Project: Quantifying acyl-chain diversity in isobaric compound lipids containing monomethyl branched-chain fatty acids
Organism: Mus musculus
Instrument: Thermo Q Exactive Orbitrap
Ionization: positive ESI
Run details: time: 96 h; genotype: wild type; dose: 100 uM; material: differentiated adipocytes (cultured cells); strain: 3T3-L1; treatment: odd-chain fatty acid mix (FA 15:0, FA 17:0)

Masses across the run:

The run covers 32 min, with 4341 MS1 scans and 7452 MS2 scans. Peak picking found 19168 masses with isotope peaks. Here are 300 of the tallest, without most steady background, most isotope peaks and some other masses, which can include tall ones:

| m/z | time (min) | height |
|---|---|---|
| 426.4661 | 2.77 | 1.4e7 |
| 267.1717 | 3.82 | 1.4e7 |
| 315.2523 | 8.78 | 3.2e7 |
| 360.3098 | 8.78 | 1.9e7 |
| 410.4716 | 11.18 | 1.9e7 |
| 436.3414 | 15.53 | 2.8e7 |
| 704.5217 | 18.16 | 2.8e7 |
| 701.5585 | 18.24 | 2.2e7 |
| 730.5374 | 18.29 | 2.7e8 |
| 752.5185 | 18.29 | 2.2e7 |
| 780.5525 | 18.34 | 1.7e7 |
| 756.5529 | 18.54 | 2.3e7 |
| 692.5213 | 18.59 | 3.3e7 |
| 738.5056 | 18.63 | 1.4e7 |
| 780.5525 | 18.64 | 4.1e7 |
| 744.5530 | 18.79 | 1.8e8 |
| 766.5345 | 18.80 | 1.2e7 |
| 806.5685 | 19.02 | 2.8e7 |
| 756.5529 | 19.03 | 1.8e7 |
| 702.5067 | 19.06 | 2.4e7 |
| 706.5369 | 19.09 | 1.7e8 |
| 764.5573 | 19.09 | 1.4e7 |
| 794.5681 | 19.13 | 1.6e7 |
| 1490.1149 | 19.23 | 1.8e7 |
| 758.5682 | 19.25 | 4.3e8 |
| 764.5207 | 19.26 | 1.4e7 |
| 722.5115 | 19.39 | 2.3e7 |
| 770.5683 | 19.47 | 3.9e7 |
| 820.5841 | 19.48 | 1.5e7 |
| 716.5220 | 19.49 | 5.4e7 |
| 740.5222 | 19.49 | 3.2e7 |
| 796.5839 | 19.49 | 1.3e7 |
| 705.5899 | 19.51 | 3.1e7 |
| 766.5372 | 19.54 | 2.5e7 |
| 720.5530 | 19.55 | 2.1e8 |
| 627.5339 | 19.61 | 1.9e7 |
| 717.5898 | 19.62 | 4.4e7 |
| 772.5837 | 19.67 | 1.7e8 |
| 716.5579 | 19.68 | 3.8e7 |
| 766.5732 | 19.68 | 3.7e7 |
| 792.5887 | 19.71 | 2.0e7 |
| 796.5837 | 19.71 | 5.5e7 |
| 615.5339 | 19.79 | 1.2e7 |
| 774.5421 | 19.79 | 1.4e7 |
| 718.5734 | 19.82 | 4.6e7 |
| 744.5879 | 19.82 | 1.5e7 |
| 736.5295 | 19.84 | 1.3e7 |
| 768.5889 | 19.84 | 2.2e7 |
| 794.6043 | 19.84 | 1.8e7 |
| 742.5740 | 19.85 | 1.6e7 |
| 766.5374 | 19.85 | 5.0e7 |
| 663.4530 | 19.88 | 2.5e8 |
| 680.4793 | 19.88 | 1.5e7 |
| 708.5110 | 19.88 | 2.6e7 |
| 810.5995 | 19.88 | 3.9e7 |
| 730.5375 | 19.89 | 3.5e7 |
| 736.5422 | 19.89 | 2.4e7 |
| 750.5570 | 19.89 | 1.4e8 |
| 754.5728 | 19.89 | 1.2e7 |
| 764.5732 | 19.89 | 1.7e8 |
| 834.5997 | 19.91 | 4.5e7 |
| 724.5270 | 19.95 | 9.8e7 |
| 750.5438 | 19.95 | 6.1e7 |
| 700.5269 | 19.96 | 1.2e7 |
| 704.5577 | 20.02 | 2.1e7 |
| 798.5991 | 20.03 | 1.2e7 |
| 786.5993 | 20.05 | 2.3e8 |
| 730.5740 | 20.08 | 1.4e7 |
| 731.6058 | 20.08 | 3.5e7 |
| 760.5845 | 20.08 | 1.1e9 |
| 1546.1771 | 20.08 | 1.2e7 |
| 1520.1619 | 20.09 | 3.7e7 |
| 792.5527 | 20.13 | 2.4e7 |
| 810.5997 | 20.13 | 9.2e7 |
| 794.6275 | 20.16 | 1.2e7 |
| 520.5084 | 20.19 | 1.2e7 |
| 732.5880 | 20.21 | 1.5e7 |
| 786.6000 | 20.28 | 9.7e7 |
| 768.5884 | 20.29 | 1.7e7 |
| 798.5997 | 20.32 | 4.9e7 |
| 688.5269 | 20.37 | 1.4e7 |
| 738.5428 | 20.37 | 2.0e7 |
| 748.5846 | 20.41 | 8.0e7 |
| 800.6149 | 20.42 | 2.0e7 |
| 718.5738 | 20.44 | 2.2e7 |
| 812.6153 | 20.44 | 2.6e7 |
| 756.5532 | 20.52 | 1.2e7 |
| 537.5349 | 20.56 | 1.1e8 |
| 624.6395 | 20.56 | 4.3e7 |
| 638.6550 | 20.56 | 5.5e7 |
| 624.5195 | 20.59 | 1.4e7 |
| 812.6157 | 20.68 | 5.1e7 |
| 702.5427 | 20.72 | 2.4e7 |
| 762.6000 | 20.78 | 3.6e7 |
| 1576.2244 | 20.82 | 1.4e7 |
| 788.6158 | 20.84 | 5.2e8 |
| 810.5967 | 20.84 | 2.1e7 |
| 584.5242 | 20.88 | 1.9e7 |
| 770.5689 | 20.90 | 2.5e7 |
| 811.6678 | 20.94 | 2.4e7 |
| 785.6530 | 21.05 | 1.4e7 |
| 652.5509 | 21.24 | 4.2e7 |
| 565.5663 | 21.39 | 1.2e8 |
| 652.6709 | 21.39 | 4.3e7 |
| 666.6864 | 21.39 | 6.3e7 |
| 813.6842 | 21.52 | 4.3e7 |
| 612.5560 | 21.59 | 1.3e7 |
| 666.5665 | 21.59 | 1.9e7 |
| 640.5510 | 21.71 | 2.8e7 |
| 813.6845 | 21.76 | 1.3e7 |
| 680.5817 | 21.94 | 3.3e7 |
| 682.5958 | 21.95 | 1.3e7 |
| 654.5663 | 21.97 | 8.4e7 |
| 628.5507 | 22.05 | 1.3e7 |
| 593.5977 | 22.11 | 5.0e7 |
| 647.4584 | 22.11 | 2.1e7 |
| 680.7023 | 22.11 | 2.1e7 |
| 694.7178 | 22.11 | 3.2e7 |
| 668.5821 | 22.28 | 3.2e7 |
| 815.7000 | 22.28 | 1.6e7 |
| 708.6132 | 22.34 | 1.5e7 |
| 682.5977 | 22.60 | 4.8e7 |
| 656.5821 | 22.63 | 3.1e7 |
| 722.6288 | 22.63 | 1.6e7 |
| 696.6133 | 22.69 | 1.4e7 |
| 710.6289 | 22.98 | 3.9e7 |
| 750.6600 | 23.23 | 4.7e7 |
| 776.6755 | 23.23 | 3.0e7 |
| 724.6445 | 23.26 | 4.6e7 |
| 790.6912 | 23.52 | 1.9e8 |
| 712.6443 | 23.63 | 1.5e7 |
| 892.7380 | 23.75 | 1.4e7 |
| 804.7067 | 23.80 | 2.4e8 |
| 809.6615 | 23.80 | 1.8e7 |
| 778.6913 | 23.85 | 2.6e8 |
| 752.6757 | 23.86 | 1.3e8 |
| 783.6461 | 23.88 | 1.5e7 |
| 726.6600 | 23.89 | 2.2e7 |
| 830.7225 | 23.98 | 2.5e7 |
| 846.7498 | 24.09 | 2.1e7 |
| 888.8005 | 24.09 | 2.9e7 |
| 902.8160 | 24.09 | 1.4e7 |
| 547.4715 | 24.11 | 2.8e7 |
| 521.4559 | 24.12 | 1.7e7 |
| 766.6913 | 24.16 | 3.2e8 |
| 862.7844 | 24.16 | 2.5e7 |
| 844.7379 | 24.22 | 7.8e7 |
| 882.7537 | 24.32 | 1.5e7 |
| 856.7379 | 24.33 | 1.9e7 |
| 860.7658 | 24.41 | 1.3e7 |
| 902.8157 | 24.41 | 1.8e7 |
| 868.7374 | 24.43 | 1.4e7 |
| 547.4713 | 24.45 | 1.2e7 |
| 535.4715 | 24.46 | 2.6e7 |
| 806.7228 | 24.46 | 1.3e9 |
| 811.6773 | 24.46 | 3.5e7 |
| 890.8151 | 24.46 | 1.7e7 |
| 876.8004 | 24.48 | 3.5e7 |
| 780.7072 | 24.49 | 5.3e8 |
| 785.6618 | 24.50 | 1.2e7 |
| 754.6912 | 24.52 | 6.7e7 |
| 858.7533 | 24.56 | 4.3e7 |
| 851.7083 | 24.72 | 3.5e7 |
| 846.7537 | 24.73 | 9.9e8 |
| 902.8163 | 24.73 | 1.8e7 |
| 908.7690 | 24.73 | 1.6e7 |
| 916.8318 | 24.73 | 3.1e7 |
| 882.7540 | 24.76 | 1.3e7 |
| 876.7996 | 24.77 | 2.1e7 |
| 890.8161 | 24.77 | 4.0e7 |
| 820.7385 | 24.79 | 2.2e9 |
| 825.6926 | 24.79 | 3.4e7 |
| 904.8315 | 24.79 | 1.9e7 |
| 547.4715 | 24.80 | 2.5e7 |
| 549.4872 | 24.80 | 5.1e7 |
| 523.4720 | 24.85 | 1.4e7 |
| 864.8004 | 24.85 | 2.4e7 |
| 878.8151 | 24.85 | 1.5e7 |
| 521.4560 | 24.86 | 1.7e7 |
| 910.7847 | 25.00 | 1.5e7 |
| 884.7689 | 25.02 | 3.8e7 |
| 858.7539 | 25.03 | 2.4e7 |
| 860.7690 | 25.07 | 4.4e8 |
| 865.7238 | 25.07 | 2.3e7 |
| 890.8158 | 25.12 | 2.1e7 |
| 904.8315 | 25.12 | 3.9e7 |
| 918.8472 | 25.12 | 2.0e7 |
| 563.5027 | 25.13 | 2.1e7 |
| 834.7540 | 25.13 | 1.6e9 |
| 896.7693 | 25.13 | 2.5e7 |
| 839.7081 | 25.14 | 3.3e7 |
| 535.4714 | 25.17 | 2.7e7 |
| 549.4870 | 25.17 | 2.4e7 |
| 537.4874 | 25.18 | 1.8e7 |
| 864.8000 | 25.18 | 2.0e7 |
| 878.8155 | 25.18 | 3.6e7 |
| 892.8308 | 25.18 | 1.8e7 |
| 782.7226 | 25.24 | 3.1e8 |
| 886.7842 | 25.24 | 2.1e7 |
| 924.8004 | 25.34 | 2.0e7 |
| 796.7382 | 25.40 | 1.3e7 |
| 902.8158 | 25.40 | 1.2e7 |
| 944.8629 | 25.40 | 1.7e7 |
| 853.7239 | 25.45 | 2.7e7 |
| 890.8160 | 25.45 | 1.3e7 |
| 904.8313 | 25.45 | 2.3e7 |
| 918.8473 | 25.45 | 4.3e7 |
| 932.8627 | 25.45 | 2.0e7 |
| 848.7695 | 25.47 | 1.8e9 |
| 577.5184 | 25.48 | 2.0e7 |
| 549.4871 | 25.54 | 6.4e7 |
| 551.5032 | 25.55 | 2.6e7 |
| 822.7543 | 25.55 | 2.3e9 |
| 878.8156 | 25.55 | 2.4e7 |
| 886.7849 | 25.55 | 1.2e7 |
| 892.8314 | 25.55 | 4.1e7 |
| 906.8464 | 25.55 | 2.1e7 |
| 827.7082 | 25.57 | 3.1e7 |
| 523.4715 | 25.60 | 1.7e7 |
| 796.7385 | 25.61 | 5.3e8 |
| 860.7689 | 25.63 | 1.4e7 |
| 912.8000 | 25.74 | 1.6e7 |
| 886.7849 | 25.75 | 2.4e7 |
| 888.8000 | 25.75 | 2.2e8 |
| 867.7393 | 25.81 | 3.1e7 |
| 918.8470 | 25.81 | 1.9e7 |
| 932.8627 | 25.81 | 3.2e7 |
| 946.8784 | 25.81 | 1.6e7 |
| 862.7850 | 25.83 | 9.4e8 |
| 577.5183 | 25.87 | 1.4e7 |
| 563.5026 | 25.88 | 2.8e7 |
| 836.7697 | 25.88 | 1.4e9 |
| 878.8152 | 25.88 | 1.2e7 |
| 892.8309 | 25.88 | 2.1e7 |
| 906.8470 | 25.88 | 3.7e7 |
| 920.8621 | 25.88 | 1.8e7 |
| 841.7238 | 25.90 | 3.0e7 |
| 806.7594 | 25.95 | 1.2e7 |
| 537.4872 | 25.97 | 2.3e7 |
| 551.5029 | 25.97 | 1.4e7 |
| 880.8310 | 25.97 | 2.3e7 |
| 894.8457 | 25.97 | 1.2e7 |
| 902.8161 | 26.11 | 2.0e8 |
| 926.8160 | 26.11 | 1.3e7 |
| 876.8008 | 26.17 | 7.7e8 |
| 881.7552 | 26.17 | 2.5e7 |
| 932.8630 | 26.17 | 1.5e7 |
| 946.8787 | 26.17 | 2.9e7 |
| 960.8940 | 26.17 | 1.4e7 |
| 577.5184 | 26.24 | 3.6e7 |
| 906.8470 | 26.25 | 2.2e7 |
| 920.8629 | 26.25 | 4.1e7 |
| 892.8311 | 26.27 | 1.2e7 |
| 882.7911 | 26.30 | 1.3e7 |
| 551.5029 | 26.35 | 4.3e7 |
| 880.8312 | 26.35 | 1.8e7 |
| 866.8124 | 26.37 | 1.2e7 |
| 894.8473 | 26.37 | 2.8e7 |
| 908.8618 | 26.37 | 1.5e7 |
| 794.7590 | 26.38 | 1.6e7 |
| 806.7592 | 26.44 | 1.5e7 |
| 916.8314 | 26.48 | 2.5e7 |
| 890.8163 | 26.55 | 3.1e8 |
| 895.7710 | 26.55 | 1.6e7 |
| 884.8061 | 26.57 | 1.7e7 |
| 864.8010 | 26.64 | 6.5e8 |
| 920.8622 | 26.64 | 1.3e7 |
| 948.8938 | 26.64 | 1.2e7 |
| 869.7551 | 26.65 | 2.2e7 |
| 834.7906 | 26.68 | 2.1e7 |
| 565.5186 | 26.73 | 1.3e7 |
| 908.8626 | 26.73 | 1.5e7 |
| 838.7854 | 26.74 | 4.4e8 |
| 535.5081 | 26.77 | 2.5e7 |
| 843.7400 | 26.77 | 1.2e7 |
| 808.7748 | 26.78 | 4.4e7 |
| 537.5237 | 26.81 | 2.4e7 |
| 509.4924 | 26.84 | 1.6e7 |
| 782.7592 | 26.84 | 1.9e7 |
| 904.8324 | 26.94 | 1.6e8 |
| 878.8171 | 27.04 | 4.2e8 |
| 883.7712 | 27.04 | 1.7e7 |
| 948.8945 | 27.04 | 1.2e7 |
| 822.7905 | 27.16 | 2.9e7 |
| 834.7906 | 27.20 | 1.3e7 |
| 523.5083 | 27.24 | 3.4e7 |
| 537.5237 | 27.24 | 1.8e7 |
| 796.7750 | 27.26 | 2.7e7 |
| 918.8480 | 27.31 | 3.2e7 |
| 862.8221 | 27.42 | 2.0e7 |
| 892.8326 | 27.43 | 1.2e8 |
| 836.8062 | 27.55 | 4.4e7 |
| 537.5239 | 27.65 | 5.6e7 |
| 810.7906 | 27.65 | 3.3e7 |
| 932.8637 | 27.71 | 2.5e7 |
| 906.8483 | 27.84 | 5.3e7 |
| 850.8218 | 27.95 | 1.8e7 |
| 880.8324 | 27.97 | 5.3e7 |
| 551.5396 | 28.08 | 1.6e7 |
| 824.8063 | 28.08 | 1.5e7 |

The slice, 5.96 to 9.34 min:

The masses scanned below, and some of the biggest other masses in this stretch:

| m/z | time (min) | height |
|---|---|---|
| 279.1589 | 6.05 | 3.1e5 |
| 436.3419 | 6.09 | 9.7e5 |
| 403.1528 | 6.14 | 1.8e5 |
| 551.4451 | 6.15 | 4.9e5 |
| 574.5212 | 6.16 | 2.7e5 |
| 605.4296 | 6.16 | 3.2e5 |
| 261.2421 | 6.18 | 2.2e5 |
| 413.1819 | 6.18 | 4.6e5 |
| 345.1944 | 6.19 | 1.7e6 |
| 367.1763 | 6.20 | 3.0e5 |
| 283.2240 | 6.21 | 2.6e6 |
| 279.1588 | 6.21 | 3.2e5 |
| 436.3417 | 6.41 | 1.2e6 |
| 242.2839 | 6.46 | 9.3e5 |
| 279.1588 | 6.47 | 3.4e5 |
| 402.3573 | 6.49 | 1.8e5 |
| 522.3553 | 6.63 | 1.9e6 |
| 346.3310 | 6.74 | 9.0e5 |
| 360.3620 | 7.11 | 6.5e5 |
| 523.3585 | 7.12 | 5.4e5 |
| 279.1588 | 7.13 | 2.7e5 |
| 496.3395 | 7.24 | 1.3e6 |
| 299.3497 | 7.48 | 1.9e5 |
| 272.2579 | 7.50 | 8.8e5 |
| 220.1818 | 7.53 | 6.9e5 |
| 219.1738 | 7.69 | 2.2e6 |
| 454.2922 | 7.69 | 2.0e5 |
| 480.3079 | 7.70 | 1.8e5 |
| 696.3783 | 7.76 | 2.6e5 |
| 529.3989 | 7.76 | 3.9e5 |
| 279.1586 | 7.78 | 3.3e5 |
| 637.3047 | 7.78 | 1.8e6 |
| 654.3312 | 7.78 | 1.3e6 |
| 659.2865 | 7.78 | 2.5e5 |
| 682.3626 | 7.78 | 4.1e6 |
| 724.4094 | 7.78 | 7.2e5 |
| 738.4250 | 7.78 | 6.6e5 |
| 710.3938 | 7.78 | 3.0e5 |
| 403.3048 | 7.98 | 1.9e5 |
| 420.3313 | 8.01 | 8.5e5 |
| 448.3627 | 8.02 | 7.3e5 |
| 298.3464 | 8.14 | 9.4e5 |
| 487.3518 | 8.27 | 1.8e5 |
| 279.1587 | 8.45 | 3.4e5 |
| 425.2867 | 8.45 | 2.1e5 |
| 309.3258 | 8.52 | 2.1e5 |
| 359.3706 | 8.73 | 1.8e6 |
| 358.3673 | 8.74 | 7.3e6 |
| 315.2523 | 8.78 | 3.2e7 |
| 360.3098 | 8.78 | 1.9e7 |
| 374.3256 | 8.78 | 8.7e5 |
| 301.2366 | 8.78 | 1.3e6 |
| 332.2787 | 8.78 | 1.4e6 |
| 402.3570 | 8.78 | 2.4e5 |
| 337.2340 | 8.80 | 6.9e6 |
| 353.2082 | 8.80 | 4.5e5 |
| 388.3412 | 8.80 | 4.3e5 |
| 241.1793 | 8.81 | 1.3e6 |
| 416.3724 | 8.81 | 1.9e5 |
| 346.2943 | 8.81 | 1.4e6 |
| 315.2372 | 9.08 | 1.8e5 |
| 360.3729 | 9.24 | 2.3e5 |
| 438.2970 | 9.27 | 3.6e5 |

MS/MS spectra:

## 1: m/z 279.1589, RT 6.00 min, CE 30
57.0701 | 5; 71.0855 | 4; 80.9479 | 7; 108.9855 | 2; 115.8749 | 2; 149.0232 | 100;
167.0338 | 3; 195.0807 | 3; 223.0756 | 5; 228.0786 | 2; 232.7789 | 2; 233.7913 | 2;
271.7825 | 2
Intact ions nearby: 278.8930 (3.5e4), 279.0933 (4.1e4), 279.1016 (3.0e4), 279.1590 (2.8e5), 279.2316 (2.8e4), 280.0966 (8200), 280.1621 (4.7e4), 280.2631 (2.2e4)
Ion C16H23O4+, likely [M+H]+ of C16H22O4; structure open. Likely class: Benzene and substituted derivatives.
Annotated peaks:
- 149.0232 C8H5O3+
- 57.0701 C4H9+

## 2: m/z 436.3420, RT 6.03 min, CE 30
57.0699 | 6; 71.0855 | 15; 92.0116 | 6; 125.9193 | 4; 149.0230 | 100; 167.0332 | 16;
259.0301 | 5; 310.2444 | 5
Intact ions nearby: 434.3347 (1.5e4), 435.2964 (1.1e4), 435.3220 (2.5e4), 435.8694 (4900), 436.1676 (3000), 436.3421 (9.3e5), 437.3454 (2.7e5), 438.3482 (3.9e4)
Ion C26H46NO4+, likely [M+NH4]+ of C26H42O4; structure open. Likely class: Benzene and substituted derivatives.
Annotated peaks:
- 167.0332 C8H7O4+
- 149.0230 C8H5O3+
- 71.0855 C5H11+
- 57.0699 C4H9+
Structure candidates for C26H42O4 [M+NH4]+, most likely first:
- Dinonyl phthalate, CCCCCCCCCOC(=O)c1ccccc1C(=O)OCCCCCCCCC (0.11)
- Octyl decyl phthalate, CCCCCCCCCCOC(=O)c1ccccc1C(=O)OCCCCCCCC (0.05)
- 1-O-heptyl 2-O-undecyl benzene-1,2-dicarboxylate, CCCCCCCCCCCOC(=O)c1ccccc1C(=O)OCCCCCCC (0.04)
- bis(2-ethylheptyl) benzene-1,2-dicarboxylate, CCCCCC(CC)COC(=O)c1ccccc1C(=O)OCC(CC)CCCCC (0.03)
- not listed (0.77)

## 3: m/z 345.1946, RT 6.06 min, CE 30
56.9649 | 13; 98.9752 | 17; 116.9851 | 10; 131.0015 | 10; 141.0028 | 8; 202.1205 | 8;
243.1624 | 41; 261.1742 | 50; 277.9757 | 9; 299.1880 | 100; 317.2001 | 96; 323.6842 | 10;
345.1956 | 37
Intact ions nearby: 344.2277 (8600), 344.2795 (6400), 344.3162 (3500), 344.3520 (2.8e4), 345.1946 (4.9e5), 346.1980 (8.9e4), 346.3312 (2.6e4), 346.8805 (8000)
Probably not a sample metabolite as such: calcium adduct ion, CaC16H33O5+.

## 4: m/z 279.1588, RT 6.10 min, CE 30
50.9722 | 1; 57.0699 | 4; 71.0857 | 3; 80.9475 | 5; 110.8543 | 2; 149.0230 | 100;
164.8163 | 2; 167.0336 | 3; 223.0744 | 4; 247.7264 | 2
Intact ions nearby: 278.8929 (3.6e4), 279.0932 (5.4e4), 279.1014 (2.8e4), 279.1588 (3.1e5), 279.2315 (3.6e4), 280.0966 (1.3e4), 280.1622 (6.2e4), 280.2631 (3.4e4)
Ion C16H23O4+, likely [M+H]+ of C16H22O4; structure open. Likely class: Benzene and substituted derivatives.
Annotated peaks:
- 149.0230 C8H5O3+

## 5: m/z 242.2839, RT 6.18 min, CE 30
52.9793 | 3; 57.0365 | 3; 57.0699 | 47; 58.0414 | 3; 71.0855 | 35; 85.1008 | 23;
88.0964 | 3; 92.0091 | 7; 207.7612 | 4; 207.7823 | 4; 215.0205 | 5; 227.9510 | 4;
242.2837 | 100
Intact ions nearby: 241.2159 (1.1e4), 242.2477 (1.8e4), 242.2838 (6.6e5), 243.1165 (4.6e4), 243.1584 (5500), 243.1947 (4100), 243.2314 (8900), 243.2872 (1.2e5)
Ion formula C16H36N+; adduct and structure open. Likely class: Organonitrogen compounds. This scan alone may not settle the call.
Annotated peaks:
- 242.2837 C16H36N+ (precursor)
- 85.1008 C6H13+
- 71.0855 C5H11+
- 57.0699 C4H9+

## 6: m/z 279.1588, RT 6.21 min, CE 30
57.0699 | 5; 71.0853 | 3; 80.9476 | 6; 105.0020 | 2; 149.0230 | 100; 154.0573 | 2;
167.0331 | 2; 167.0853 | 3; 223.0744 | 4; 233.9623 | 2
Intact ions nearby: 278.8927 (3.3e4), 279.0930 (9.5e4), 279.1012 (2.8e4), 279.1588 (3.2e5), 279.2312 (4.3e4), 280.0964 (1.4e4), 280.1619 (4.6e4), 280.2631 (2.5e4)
Ion C16H23O4+, likely [M+H]+ of C16H22O4; structure open. Likely class: Benzene and substituted derivatives.
Annotated peaks:
- 149.0230 C8H5O3+
- 57.0699 C4H9+

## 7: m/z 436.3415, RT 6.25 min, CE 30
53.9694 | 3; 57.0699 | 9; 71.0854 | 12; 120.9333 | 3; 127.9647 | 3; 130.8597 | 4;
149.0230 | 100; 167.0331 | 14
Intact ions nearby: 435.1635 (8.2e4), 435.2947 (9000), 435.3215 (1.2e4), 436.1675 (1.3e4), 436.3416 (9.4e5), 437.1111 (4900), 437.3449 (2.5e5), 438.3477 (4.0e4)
Ion C26H46NO4+, likely [M+NH4]+ of C26H42O4; structure open. Likely class: Benzene and substituted derivatives.
Annotated peaks:
- 167.0331 C8H7O4+
- 149.0230 C8H5O3+
- 71.0854 C5H11+
- 57.0699 C4H9+
Structure candidates for C26H42O4 [M+NH4]+, most likely first:
- Dinonyl phthalate, CCCCCCCCCOC(=O)c1ccccc1C(=O)OCCCCCCCCC (0.11)
- Octyl decyl phthalate, CCCCCCCCCCOC(=O)c1ccccc1C(=O)OCCCCCCCC (0.05)
- 1-O-heptyl 2-O-undecyl benzene-1,2-dicarboxylate, CCCCCCCCCCCOC(=O)c1ccccc1C(=O)OCCCCCCC (0.04)
- bis(2-ethylheptyl) benzene-1,2-dicarboxylate, CCCCCC(CC)COC(=O)c1ccccc1C(=O)OCC(CC)CCCCC (0.03)
- not listed (0.77)

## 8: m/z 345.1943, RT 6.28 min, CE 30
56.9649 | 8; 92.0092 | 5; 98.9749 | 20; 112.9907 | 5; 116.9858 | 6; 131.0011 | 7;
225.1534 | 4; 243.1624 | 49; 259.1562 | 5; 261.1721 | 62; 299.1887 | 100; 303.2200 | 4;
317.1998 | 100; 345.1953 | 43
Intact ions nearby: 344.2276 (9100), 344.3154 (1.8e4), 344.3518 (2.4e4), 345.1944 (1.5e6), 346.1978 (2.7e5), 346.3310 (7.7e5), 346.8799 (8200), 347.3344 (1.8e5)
Probably not a sample metabolite as such: calcium adduct ion, CaC16H33O5+.

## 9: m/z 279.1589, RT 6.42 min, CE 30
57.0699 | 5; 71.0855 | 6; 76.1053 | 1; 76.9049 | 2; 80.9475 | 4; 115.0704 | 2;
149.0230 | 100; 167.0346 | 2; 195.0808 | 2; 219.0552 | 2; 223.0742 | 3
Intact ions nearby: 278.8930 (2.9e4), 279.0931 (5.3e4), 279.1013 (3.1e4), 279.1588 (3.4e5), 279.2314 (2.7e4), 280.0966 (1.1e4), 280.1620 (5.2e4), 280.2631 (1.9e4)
Tentatively MEHP, CCCCC(CC)COC(=O)c1ccccc1C(=O)O (C16H22O4, [M+H]+). Likely class: Benzene and substituted derivatives.
Annotated peaks:
- 149.0230 C8H5O3+
- 71.0855 C5H11+
- 57.0699 C4H9+
Structure candidates for C16H22O4 [M+H]+, most likely first:
- MEHP, CCCCC(CC)COC(=O)c1ccccc1C(=O)O (0.65)
- Octyl hydrogen phthalate, CCCCCCCCOC(=O)c1ccccc1C(=O)O (0.04)
- not listed (0.31)

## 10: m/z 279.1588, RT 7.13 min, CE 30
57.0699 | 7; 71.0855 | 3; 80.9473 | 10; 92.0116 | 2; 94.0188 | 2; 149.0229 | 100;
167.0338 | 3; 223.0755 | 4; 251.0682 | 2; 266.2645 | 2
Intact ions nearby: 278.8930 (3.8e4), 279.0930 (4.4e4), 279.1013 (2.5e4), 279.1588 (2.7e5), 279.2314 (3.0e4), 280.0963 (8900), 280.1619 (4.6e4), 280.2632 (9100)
Ion C16H23O4+, likely [M+H]+ of C16H22O4; structure open. Likely class: Benzene and substituted derivatives.
Annotated peaks:
- 149.0229 C8H5O3+
- 57.0699 C4H9+

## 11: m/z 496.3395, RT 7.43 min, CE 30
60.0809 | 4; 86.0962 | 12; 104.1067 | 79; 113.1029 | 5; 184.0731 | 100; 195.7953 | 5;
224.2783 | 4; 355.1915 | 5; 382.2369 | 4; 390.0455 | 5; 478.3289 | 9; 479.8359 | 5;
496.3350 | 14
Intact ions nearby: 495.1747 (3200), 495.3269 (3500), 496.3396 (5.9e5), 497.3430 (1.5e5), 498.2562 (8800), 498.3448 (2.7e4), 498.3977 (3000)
Lipid: LPC 16:0 (C24H50NO7P, [M+H]+).
Annotated peaks:
- 496.3350 C24H51NO7P+ (precursor)
- 478.3289 C24H49NO6P+ loss of H2O
- 184.0731 C5H15NO4P+
- 104.1067 C5H14NO+
- 86.0962 C5H12N+
- 60.0809 C3H10N+

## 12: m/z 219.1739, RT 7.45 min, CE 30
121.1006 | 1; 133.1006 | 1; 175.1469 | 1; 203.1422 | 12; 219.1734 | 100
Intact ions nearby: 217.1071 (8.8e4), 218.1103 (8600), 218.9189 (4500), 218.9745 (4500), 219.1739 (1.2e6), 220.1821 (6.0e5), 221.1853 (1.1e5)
Ion formula C15H23O+; adduct and structure open.
Annotated peaks:
- 219.1734 C15H23O+ (precursor)
- 203.1422 C14H19O+ loss of CH4
- 175.1469 C13H19+ loss of C2H4O
- 133.1006 C10H13+ loss of C5H10O
- 121.1006 C9H13+ loss of C6H10O
Structure candidates for C15H22O [M+H]+, most likely first:
- C=C(C)C1C2CC(C)(C2=O)C2CCC(C)C12 (0.07)
- 2-[1-methyl-2,4-bis(prop-1-en-2-yl)cyclohexyl]ethenone, C=C(C)C1CCC(C)(C=C=O)C(C(=C)C)C1 (0.05)
- not listed (0.88)

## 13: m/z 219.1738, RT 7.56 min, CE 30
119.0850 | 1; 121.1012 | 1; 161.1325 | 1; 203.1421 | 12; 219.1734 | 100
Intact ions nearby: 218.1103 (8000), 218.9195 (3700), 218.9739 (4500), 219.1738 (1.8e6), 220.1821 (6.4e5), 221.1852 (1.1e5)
Ion formula C15H23O+; adduct and structure open.
Annotated peaks:
- 219.1734 C15H23O+ (precursor)
- 203.1421 C14H19O+ loss of CH4
- 161.1325 C12H17+ loss of C3H6O
- 121.1012 C9H13+ loss of C6H10O
- 119.0850 C9H11+
Structure candidates for C15H22O [M+H]+, most likely first:
- 2,2,3,4,5,6,7-heptamethyl-4H-1-benzofuran, CC1=C2OC(C)(C)C(C)=C2C(C)C(C)=C1C (0.06)
- 2-[1-methyl-2,4-bis(prop-1-en-2-yl)cyclohexyl]ethenone, C=C(C)C1CCC(C)(C=C=O)C(C(=C)C)C1 (0.04)
- C=C(C)C1(CCC=C=O)CCC(C)=CC1C (0.03)
- not listed (0.87)

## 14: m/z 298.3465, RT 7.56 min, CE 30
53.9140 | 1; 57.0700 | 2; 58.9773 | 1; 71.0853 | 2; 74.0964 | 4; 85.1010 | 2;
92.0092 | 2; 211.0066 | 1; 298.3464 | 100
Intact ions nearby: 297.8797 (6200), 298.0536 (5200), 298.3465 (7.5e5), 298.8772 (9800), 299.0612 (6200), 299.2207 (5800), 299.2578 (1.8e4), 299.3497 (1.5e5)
Ion formula C20H44N+; adduct and structure open. Likely class: Organonitrogen compounds.
Annotated peaks:
- 298.3464 C20H44N+ (precursor)
- 85.1010 C6H13+
- 74.0964 C4H12N+
- 71.0853 C5H11+
- 57.0700 C4H9+

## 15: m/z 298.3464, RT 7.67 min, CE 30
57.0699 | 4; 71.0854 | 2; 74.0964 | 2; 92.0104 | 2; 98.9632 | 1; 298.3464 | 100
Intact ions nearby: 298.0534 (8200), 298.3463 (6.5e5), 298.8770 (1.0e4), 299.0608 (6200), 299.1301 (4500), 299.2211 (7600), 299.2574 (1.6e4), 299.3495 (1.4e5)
Ion formula C20H44N+; adduct and structure open. Likely class: Organonitrogen compounds.
Annotated peaks:
- 298.3464 C20H44N+ (precursor)
- 74.0964 C4H12N+
- 71.0854 C5H11+
- 57.0699 C4H9+

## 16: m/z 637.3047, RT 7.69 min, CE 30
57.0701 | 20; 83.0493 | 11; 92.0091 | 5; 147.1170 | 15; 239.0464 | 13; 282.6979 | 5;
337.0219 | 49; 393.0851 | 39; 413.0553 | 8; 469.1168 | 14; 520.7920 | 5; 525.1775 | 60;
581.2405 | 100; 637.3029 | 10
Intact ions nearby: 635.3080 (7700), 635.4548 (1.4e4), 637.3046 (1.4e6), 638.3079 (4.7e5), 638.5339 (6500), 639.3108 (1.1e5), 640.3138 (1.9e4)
Tentatively CC(C)(C)c1ccc(OP2(=O)OCC3(CO2)COP(=O)(Oc2ccc(C(C)(C)C)cc2C(C)(C)C)OC3)c(C(C)(C)C)c1 (C33H50O8P2, [M+H]+). Likely class: Organic phosphoric acids and derivatives.
Annotated peaks:
- 637.3029 C33H51O8P2+ (precursor)
- 581.2405 C29H43O8P2+ loss of C4H8
- 525.1775 C25H35O8P2+
- 469.1168 C21H27O8P2+
- 413.0553 C17H19O8P2+
- 393.0851 C15H23O8P2+
- 337.0219 C11H15O8P2+
- 239.0464 C11H12O4P+
- 147.1170 C11H15+
- 83.0493 C5H7O+
- 57.0701 C4H9+
Structure candidates for C33H50O8P2 [M+H]+, most likely first:
- CC(C)(C)c1ccc(OP2(=O)OCC3(CO2)COP(=O)(Oc2ccc(C(C)(C)C)cc2C(C)(C)C)OC3)c(C(C)(C)C)c1 (0.65)
- not listed (0.35)

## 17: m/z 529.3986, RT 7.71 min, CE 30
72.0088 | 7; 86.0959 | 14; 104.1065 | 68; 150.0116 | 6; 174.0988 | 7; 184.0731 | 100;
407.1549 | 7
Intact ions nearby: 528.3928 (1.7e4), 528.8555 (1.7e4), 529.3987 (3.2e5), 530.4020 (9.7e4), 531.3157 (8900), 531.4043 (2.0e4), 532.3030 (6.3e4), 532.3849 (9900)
Fragments with one fitting formula: 104.1065 C5H14NO+, 86.0959 C5H12N+. Tentative formulas, best first: C32H53N2O4+, score 0.24. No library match.

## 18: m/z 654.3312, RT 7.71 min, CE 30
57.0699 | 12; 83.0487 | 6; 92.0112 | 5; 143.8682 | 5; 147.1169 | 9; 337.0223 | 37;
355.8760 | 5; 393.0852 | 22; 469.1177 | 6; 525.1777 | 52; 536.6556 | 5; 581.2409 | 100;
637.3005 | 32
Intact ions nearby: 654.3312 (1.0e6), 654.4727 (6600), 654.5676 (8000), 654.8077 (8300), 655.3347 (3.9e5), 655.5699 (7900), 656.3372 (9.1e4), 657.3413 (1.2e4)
Appears at about the same time as scan 16, and together they fit one molecule, C33H50O8P2, as [M+H]+ there and [M+NH4]+ here. Tentatively CC(C)(C)c1ccc(OP2(=O)OCC3(CO2)COP(=O)(Oc2ccc(C(C)(C)C)cc2C(C)(C)C)OC3)c(C(C)(C)C)c1 (C33H50O8P2, [M+NH4]+). Likely class: Organic phosphoric acids and derivatives.
Annotated peaks:
- 581.2409 C29H43O8P2+ loss of C4H11N
- 525.1777 C25H35O8P2+
- 469.1177 C21H27O8P2+
- 393.0852 C15H23O8P2+
- 337.0223 C11H15O8P2+
- 147.1169 C11H15+
- 83.0487 C5H7O+
- 57.0699 C4H9+
Structure candidates for C33H50O8P2 [M+NH4]+, most likely first:
- CC(C)(C)c1ccc(OP2(=O)OCC3(CO2)COP(=O)(Oc2ccc(C(C)(C)C)cc2C(C)(C)C)OC3)c(C(C)(C)C)c1 (0.65)
- not listed (0.35)

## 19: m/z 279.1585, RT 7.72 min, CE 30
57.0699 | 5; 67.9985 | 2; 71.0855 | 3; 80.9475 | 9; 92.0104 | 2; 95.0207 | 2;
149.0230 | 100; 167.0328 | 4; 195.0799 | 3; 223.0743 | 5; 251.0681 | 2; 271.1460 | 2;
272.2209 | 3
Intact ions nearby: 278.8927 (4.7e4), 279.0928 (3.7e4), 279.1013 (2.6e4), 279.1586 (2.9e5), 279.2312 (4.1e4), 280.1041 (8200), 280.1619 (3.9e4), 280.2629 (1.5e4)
Ion C16H23O4+, likely [M+H]+ of C16H22O4; structure open. Likely class: Benzene and substituted derivatives.
Annotated peaks:
- 167.0328 C8H7O4+
- 149.0230 C8H5O3+
- 57.0699 C4H9+

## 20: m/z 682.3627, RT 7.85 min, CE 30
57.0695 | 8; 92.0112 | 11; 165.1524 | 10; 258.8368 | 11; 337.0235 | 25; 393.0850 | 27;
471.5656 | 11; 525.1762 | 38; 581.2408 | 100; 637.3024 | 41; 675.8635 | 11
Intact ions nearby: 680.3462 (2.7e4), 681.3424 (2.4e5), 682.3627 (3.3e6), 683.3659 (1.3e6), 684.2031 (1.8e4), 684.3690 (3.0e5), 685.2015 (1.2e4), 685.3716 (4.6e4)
Mass differences fit C2H7N to 637.3024. Fragments with one fitting formula: 57.0695 C4H9+. No formula scored well. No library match.

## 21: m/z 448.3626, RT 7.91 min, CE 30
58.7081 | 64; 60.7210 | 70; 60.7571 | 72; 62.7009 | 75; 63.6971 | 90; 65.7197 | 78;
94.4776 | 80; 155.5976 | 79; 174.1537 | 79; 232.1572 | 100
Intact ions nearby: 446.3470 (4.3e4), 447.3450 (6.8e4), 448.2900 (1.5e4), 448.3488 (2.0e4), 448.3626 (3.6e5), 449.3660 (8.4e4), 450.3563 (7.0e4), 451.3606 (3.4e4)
Tentative composition C24H50NO6+. This scan alone may not settle the call. Much of the strong signal is not assigned to this ion.

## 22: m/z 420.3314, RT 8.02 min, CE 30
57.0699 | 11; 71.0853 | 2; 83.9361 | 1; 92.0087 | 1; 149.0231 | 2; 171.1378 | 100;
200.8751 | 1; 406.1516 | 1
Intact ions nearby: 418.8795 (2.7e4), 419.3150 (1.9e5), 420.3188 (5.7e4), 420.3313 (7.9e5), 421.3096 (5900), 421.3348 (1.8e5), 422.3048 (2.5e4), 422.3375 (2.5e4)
[M+NH4]+ of C22H42O6, probably Triethylene glycol bis(2-ethylhexanoate), CCCCC(CC)C(=O)OCCOCCOCCOC(=O)C(CC)CCCC.
Annotated peaks:
- 171.1378 C10H19O2+ (piece *CCOC(=O)C(CC)CCCC)
- 57.0699 C4H9+ (piece *CCCC)
Structure candidates for C22H42O6 [M+NH4]+, most likely first:
- Triethylene glycol bis(2-ethylhexanoate), CCCCC(CC)C(=O)OCCOCCOCCOC(=O)C(CC)CCCC (0.77)
- not listed (0.23)

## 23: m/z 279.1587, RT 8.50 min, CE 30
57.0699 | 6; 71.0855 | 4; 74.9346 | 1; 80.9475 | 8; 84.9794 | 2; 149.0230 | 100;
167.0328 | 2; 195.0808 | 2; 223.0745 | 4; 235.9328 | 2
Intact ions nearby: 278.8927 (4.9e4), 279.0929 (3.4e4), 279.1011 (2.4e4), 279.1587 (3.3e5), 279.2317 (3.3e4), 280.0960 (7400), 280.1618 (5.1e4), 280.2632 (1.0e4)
Tentatively MEHP, CCCCC(CC)COC(=O)c1ccccc1C(=O)O (C16H22O4, [M+H]+). Likely class: Benzene and substituted derivatives.
Annotated peaks:
- 149.0230 C8H5O3+
- 71.0855 C5H11+
- 57.0699 C4H9+
Structure candidates for C16H22O4 [M+H]+, most likely first:
- MEHP, CCCCC(CC)COC(=O)c1ccccc1C(=O)O (0.65)
- Octyl hydrogen phthalate, CCCCCCCCOC(=O)c1ccccc1C(=O)O (0.04)
- not listed (0.31)

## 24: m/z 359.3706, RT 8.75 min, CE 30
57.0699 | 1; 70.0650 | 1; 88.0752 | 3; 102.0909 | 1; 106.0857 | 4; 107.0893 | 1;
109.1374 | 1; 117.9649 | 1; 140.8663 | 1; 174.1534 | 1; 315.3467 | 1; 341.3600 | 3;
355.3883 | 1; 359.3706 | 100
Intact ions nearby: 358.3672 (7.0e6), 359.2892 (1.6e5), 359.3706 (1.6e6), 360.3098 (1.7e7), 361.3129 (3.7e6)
Tentative composition C22H48NO2+. What was isolated is the M+1 isotope of that ion.

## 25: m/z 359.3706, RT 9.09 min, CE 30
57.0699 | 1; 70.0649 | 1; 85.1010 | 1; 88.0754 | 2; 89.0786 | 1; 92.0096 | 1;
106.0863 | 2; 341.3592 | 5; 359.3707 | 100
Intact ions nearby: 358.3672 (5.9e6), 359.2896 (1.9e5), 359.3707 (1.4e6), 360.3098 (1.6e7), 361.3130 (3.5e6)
Ion formula C22H48NO2+; adduct and structure open. What was isolated is the M+1 isotope of that ion.

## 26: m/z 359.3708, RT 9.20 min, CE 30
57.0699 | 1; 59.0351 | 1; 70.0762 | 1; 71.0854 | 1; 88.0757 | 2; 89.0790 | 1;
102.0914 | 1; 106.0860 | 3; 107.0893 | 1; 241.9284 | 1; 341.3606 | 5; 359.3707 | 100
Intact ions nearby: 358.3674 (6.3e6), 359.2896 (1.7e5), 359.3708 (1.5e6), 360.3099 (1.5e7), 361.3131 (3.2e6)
Ion formula C22H48NO2+; adduct and structure open. What was isolated is the M+1 isotope of that ion.

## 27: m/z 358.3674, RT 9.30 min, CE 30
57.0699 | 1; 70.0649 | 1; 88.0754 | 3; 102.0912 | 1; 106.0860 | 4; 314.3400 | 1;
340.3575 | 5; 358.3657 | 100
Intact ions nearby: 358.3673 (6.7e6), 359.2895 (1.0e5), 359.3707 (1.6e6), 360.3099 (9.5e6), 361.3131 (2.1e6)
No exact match. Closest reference: Lauryldiethanolamine, CCCCCCCCCCCCN(CCO)CCO ([M+H]+ 274.2741), shifted by +84.0939 (+C6H12). So [M+H]+ of C22H47NO2. The link is tentative.
Annotated peaks:
- 358.3657 C22H48NO2+ (precursor)
- 340.3575 C22H46NO+ loss of H2O
- 314.3400 C20H44NO+ loss of C2H4O
- 106.0860 C4H12NO2+
- 102.0912 C5H12NO+
- 88.0754 C4H10NO+
- 70.0649 C4H8N+
- 57.0699 C4H9+

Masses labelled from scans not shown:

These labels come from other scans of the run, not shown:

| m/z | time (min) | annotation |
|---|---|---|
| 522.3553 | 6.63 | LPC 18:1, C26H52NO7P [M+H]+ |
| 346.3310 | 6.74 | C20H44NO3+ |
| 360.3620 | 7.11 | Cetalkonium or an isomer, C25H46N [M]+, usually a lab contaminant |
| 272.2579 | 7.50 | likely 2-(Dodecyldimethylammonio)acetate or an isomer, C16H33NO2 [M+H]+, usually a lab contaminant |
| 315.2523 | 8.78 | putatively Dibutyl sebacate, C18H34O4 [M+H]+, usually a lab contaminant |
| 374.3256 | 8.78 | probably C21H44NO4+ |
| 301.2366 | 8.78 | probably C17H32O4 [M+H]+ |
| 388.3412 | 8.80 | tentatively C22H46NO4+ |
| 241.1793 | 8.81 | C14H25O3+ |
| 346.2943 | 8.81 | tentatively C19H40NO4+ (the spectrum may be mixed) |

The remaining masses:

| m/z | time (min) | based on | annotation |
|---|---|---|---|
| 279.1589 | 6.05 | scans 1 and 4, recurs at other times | probably C16H22O4 [M+H]+ (perhaps background, or a peak's tail) |
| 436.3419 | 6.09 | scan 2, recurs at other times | probably C26H42O4 [M+NH4]+ (perhaps background, or a peak's tail) |
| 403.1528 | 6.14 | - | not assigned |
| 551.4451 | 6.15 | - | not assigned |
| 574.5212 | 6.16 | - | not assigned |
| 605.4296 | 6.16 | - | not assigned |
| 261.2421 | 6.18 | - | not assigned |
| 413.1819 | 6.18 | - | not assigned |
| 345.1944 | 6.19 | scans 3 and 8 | probably a calcium adduct ion |
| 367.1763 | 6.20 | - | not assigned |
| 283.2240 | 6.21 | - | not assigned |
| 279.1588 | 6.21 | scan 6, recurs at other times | probably C16H22O4 [M+H]+ (perhaps background, or a peak's tail) |
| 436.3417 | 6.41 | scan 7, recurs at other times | probably C26H42O4 [M+NH4]+ (perhaps background, or a peak's tail) |
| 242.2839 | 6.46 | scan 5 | probably C16H36N+ |
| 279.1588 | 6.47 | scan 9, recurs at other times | tentatively MEHP, C16H22O4 [M+H]+, usually a lab contaminant (perhaps background, or a peak's tail) |
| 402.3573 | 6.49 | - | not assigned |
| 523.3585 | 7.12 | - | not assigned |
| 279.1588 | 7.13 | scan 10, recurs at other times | probably C16H22O4 [M+H]+ (perhaps background, or a peak's tail) |
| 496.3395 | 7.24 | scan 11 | LPC 16:0, C24H50NO7P [M+H]+ |
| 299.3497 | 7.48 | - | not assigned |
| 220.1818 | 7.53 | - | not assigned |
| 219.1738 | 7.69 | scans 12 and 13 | C15H23O+ |
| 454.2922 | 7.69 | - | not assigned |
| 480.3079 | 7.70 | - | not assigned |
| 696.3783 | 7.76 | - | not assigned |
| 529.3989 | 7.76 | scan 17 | not assigned |
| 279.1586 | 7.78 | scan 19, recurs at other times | probably C16H22O4 [M+H]+ (perhaps background, or a peak's tail) |
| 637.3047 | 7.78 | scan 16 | tentatively CC(C)(C)c1ccc(OP2(=O)OCC3(CO2)COP(=O)(Oc2ccc(C(C)(C)C)cc2C(C)(C)C)OC3)c(C(C)(C)C)c1, C33H50O8P2 [M+H]+, usually a lab contaminant |
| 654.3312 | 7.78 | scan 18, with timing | probably [M+NH4]+ of the molecule that gives 637.3047 (C33H50O8P2), usually a lab contaminant |
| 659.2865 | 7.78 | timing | probably [M+Na]+ of the molecule that gives 637.3047 (C33H50O8P2), usually a lab contaminant |
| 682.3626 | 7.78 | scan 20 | not assigned |
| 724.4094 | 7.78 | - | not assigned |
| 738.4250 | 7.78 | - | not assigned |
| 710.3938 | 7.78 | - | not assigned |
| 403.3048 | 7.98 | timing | probably [M+H]+ of the molecule that gives 420.3313 (likely Triethylene glycol bis(2-ethylhexanoate)), usually a lab contaminant |
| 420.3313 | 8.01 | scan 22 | likely Triethylene glycol bis(2-ethylhexanoate), C22H42O6 [M+NH4]+, usually a lab contaminant |
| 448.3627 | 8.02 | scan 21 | tentatively C24H50NO6+ (the spectrum may be mixed) |
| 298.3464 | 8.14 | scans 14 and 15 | C20H44N+ |
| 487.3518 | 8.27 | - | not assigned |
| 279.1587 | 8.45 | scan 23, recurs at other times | tentatively MEHP, C16H22O4 [M+H]+, usually a lab contaminant (perhaps background, or a peak's tail) |
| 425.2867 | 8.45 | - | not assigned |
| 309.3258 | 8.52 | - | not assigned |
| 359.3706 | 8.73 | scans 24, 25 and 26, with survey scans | probably an isotope peak of 358.3673 |
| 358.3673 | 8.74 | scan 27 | probably C22H47NO2 [M+H]+ |
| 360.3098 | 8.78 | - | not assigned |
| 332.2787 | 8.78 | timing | probably [M+NH4]+ of the molecule that gives 315.2523 (putatively Dibutyl sebacate), usually a lab contaminant |
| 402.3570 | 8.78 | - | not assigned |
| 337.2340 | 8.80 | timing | probably [M+Na]+ of the molecule that gives 315.2523 (putatively Dibutyl sebacate), usually a lab contaminant |
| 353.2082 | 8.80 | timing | probably [M+K]+ of the molecule that gives 315.2523 (putatively Dibutyl sebacate), usually a lab contaminant |
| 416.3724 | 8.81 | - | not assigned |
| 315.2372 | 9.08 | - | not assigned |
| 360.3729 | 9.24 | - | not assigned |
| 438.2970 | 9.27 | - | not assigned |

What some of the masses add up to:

- At 7.78 min, 3 masses probably come from one molecule, tentatively CC(C)(C)c1ccc(OP2(=O)OCC3(CO2)COP(=O)(Oc2ccc(C(C)(C)C)cc2C(C)(C)C)OC3)c(C(C)(C)C)c1 (C33H50O8P2), usually a lab contaminant: 637.3047 [M+H]+, 659.2865 [M+Na]+ and 654.3312 [M+NH4]+.
- At 8.01 min, 2 masses probably come from one molecule, likely Triethylene glycol bis(2-ethylhexanoate) (C22H42O6), usually a lab contaminant: 420.3313 [M+NH4]+ and 403.3048 [M+H]+.
- At 8.78 min, 4 masses probably come from one molecule, putatively Dibutyl sebacate (C18H34O4), usually a lab contaminant: 315.2523 [M+H]+, 337.2340 [M+Na]+, 332.2787 [M+NH4]+ and 353.2082 [M+K]+.